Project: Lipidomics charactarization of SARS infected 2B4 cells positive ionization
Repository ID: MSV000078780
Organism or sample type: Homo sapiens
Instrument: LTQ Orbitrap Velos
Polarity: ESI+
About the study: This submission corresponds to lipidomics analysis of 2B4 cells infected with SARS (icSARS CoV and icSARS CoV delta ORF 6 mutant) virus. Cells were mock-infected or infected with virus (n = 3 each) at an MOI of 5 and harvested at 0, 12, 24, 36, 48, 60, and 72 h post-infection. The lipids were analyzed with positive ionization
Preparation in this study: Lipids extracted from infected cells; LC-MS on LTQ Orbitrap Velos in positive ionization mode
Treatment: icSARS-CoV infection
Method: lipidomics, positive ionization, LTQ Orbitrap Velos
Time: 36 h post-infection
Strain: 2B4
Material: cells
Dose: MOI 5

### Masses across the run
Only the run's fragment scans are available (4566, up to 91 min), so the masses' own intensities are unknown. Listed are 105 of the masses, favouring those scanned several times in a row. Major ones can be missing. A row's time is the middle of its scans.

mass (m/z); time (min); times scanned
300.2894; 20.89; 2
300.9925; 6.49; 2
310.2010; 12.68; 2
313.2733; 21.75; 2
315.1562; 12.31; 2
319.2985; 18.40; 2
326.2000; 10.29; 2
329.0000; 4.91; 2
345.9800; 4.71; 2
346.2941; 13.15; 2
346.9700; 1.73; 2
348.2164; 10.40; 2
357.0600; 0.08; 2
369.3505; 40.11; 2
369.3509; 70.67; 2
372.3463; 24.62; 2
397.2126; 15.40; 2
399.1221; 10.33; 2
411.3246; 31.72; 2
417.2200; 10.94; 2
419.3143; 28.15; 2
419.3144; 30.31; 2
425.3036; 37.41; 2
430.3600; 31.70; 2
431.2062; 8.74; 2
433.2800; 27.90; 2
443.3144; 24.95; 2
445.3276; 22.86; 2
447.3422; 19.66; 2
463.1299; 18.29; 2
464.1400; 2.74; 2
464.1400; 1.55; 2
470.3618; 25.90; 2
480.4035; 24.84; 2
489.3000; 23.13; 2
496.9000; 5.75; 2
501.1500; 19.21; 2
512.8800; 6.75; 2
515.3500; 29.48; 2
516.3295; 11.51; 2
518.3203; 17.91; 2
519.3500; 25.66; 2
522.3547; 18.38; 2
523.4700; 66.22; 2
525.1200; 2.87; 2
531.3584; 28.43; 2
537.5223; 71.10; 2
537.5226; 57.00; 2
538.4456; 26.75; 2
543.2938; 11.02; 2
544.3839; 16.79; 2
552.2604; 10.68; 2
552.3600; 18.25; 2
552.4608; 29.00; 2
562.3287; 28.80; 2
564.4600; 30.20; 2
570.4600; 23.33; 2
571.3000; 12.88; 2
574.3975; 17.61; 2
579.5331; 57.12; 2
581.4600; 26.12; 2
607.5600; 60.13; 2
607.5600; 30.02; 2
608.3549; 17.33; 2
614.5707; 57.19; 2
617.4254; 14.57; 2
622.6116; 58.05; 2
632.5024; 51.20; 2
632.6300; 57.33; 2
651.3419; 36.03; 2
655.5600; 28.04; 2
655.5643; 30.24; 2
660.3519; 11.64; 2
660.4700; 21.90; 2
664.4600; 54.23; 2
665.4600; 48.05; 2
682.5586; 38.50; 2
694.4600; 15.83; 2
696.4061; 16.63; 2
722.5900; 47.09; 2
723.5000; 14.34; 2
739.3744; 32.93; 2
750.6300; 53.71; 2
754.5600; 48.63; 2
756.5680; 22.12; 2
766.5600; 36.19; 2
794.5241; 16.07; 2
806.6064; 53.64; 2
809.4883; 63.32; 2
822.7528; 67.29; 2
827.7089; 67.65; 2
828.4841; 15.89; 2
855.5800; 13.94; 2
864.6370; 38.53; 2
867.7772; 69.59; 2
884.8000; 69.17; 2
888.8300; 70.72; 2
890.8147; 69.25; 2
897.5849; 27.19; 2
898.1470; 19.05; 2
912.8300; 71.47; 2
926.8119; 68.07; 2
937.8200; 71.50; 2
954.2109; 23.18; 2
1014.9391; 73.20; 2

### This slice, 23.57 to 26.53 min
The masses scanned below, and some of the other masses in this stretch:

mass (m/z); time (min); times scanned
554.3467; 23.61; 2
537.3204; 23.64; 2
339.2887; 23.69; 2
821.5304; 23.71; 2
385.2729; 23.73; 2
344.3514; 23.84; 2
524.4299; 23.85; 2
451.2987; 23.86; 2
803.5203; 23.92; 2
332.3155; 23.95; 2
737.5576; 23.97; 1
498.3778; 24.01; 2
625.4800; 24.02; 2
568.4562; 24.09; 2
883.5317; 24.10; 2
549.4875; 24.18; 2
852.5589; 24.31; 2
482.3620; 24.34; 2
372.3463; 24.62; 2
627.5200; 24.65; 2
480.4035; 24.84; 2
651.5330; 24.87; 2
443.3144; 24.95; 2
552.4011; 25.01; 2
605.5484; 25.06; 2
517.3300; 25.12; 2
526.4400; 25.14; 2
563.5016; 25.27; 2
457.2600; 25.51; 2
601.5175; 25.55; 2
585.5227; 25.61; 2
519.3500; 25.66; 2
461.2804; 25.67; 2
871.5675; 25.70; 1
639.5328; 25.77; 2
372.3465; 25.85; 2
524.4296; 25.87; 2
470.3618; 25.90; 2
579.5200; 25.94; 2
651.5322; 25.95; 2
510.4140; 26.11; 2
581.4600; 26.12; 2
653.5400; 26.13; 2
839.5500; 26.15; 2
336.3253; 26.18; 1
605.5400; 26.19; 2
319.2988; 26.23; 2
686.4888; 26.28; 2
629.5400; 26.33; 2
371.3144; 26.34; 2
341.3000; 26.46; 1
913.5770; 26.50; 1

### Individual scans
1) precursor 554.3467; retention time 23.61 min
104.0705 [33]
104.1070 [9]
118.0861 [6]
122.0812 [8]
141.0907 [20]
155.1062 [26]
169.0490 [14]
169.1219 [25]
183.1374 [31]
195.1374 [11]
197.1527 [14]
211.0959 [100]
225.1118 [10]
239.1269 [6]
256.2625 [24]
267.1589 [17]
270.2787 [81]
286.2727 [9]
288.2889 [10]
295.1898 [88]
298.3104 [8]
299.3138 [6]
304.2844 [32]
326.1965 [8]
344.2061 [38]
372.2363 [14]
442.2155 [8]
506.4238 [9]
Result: Fragments with one fitting formula: 122.0812 C4H12NO3+, 118.0861 C5H12NO2+, 104.1070 C5H14NO+, 104.0705 C4H10NO2+. Tentative formulas, best first: C33H48NO6+, score 0.72. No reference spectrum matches.

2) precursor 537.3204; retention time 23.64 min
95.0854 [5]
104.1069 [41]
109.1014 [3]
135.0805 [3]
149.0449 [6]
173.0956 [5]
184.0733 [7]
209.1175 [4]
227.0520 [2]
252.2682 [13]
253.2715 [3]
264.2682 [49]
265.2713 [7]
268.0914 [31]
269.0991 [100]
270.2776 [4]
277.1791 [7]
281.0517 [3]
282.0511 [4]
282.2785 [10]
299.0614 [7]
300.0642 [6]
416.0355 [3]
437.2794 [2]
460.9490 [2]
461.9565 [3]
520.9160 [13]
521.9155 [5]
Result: Fragments with one fitting formula: 104.1069 C5H14NO+, 95.0854 C7H11+. Often a marker: 104.1069 (choline); isomers are possible. Formula: undetermined. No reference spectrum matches.

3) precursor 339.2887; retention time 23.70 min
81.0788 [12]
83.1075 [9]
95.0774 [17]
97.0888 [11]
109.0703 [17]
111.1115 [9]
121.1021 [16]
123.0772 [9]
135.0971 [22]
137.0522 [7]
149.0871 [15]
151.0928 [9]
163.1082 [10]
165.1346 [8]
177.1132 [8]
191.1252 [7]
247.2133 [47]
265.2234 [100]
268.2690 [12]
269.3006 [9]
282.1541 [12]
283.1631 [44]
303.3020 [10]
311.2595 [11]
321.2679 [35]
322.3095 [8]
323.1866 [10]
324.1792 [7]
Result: Composition C21H39O3+; not identified further. A better scan would help confirm this. Some main peaks are unassigned, so the spectrum may be mixed.

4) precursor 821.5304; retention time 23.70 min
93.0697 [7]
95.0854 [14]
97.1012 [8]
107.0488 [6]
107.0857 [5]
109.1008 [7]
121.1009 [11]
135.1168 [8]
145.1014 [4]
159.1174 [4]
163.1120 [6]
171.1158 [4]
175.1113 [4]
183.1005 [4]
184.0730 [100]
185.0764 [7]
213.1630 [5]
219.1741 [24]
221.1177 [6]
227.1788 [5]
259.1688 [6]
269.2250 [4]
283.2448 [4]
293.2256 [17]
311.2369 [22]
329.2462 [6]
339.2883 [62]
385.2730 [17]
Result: Fragments with one fitting formula: 135.1168 C10H15+, 121.1009 C9H13+, 97.1012 C7H13+, 95.0854 C7H11+, 93.0697 C7H9+. Formula: undetermined. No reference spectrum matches.

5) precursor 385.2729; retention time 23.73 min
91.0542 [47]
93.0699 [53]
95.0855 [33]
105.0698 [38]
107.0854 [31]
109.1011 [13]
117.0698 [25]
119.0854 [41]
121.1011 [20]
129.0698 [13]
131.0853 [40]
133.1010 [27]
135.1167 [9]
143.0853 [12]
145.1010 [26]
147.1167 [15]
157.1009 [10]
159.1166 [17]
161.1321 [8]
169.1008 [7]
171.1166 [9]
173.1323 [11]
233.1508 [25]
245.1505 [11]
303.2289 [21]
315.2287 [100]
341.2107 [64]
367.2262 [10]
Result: Composition C25H37O3+; not identified further.

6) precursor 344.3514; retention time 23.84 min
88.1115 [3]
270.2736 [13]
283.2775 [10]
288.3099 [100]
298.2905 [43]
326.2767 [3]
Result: Best ion formula, uncertain: C21H46NO2+. Some main peaks are unassigned, so the spectrum may be mixed.

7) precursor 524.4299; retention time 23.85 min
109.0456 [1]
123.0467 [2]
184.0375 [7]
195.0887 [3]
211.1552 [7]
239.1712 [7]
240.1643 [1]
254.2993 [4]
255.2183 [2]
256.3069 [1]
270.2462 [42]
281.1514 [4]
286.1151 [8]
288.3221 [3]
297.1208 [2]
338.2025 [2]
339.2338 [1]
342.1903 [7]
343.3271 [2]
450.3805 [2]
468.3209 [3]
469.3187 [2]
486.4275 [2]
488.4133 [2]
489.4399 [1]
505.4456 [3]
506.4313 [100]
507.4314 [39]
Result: Best ion formula, uncertain: C31H58NO5+. A better scan would help confirm this.

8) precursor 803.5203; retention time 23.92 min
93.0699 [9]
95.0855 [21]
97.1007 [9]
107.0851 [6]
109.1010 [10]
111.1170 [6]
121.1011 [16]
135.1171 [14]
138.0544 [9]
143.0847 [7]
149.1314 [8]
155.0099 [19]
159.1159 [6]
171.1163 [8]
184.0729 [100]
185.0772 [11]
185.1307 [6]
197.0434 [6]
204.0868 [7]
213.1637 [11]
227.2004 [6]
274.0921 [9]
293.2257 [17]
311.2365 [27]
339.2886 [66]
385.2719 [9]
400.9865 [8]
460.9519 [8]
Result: Fragments with one fitting formula: 135.1171 C10H15+, 121.1011 C9H13+, 109.1010 C8H13+, 95.0855 C7H11+, 93.0699 C7H9+. Formula: undetermined. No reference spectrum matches.

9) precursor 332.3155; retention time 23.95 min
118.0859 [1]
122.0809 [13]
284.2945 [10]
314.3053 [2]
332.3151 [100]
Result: Neutral losses: H2O to 314.3053. Best ion formula, uncertain: C19H42NO3+.

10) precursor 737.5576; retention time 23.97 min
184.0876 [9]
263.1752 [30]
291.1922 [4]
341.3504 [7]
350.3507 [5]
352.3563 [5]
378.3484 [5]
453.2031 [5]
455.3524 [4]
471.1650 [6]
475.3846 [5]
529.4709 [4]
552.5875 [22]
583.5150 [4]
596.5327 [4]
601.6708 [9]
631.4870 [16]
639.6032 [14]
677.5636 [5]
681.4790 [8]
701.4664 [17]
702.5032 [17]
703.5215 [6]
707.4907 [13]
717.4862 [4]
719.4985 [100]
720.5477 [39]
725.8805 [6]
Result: Best ion formula, uncertain: C42H78N2O6P+. A better scan would help confirm this. Some main peaks are unassigned, so the spectrum may be mixed.

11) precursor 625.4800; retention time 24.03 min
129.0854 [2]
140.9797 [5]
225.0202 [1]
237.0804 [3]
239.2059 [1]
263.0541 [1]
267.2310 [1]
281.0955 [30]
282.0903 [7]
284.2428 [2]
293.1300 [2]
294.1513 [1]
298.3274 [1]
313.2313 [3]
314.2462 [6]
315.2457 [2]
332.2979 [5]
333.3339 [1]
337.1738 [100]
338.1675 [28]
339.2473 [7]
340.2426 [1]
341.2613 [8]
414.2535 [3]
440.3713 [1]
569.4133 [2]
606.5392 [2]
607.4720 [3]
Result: Tentative formulas, best first: C32H69N2O7S+, score 0.68. Top candidate: [M+H]+ of C32H68N2O7S. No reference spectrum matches.

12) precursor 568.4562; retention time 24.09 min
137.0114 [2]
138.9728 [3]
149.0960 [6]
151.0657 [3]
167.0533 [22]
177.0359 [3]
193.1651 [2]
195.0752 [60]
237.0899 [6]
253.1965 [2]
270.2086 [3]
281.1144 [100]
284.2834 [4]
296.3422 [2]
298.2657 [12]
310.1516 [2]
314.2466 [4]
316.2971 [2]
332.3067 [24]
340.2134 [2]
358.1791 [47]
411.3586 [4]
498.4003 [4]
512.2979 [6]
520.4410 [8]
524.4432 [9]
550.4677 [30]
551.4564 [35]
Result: Best ion formula, uncertain: C33H62NO6+. A better scan would help confirm this.

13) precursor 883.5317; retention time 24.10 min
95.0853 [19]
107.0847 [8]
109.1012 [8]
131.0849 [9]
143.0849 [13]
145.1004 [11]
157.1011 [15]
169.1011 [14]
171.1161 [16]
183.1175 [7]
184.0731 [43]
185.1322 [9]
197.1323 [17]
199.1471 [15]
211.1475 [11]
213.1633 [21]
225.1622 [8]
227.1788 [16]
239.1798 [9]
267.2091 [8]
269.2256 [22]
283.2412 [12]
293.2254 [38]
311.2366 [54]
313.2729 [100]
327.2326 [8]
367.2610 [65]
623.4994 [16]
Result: Fragments with one fitting formula: 171.1161 C13H15+, 169.1011 C13H13+, 157.1011 C12H13+, 143.0849 C11H11+, 95.0853 C7H11+. Formula: undetermined. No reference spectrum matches.

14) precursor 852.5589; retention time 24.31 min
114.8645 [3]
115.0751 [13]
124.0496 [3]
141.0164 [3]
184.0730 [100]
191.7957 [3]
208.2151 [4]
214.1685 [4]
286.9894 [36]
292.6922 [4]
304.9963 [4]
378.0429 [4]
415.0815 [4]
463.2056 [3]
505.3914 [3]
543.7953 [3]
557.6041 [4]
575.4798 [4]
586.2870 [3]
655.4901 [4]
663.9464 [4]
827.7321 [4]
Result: Best ion formula, uncertain: C43H83NO13P+. A better scan would help confirm this.

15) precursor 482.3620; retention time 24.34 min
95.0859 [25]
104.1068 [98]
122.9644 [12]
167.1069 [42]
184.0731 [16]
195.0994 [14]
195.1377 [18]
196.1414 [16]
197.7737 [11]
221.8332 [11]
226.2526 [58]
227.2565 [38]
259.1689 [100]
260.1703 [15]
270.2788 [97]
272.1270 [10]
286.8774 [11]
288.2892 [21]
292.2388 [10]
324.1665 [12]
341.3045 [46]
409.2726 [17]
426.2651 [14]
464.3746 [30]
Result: Fragments with one fitting formula: 104.1068 C5H14NO+, 95.0859 C7H11+. Often a marker: 104.1068 (choline); isomers are possible. Tentative formulas, best first: C31H48NO3+, score 0.52. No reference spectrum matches.

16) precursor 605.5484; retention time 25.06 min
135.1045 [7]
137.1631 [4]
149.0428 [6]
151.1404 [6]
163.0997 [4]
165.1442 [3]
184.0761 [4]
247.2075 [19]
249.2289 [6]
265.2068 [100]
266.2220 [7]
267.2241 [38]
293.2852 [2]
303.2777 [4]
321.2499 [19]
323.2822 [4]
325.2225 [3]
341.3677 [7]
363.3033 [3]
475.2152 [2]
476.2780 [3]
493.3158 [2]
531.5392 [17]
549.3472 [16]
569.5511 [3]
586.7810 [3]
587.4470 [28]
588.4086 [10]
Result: Composition C39H73O4+; not identified further. A better scan would help confirm this. Some main peaks are unassigned, so the spectrum may be mixed.

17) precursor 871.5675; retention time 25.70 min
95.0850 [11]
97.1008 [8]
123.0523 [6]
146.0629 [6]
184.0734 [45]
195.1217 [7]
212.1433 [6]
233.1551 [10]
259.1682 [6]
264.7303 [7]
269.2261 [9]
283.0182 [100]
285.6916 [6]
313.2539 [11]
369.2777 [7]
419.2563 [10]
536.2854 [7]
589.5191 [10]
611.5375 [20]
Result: Fragments with one fitting formula: 97.1008 C7H13+, 95.0850 C7H11+. Formula: undetermined. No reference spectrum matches.

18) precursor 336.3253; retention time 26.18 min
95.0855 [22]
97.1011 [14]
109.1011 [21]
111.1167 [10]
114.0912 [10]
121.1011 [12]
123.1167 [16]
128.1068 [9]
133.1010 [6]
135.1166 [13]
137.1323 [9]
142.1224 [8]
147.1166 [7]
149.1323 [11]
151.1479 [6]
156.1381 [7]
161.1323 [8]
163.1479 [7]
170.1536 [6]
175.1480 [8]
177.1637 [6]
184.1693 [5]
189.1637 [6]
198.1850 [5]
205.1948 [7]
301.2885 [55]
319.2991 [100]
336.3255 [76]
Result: Neutral losses: NH3 to 319.2991, H2O + NH3 to 301.2885. A weak lead: FA 22:2 amide, C22H41NO, [M+H]+.

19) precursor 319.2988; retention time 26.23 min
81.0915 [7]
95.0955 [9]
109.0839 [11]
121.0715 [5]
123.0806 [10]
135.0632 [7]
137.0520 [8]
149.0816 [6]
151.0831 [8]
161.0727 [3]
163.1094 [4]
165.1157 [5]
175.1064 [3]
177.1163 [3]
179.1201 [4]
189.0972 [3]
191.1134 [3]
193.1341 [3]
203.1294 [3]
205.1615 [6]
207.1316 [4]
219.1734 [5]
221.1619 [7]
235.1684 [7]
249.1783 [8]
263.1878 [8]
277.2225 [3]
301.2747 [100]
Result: Elutes with scan 18, and together they fit one molecule, C22H41NO, as [M+H]+ there and [M+H-NH3]+ here. The ion is then C22H39O+.

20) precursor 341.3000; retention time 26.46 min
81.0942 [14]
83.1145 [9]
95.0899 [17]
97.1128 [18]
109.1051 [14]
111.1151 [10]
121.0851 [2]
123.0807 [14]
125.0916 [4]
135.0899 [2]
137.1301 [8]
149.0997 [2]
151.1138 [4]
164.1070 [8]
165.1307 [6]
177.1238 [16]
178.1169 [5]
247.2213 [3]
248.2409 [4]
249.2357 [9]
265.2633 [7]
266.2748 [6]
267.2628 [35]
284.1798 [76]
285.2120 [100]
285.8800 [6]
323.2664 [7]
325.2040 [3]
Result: Fragments with one fitting formula: 123.0807 C8H11O+. Formula: undetermined. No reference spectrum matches.

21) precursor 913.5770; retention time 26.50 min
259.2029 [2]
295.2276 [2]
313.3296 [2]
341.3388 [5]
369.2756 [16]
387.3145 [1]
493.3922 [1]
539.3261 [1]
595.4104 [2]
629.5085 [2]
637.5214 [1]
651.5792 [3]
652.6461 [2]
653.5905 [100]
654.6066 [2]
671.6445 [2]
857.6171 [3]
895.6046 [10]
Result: Composition C49H86O13P+; not identified further. A better scan would help confirm this.

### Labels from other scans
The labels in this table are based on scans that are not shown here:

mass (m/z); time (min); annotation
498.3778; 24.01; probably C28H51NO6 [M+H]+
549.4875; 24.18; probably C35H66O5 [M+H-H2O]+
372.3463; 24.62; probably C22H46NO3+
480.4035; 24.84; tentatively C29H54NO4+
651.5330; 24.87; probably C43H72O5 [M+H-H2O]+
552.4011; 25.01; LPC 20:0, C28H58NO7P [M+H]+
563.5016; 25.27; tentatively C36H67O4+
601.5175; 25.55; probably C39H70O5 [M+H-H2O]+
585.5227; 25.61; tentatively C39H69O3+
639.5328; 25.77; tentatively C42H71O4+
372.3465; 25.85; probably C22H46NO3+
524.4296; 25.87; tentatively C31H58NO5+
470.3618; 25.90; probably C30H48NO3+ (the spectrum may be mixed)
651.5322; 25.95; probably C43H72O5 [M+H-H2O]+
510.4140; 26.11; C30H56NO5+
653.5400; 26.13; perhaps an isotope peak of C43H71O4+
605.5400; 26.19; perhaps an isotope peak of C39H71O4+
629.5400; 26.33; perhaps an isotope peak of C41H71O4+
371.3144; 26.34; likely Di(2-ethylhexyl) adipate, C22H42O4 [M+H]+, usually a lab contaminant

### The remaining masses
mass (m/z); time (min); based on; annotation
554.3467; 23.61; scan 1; unknown
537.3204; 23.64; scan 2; unknown
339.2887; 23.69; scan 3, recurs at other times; probably C21H39O3+ (the spectrum may be mixed) (perhaps background, or a peak's tail)
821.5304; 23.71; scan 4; unknown
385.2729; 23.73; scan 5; C25H37O3+
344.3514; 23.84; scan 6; tentatively C21H46NO2+ (the spectrum may be mixed)
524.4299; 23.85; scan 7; tentatively C31H58NO5+
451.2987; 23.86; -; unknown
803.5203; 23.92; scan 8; unknown
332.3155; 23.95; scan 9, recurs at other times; tentatively C19H42NO3+ (perhaps background, or a peak's tail)
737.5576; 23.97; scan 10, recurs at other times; tentatively C42H78N2O6P+ (the spectrum may be mixed) (perhaps background, or a peak's tail)
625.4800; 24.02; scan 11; unknown
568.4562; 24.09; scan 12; tentatively C33H62NO6+
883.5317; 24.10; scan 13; unknown
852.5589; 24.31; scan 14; tentatively C43H83NO13P+
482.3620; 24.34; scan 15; unknown
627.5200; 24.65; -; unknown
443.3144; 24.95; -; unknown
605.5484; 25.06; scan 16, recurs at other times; probably C39H73O4+ (the spectrum may be mixed) (perhaps background, or a peak's tail)
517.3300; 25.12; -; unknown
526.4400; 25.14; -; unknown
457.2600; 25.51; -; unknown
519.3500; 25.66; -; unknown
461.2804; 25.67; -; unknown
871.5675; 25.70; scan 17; unknown
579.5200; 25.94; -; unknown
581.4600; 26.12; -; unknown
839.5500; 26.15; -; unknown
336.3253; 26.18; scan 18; tentatively FA 22:2 amide, C22H41NO [M+H]+, usually a lab contaminant
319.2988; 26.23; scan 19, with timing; probably [M+H-NH3]+ of the molecule that gives 336.3253 (tentatively FA 22:2 amide), usually a lab contaminant
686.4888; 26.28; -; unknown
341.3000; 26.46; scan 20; unknown
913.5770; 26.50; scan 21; probably C49H86O13P+

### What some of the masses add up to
- At 26.18 min, 2 masses probably come from one molecule, tentatively FA 22:2 amide (C22H41NO), usually a lab contaminant: 336.3253 [M+H]+ and 319.2988 [M+H-NH3]+.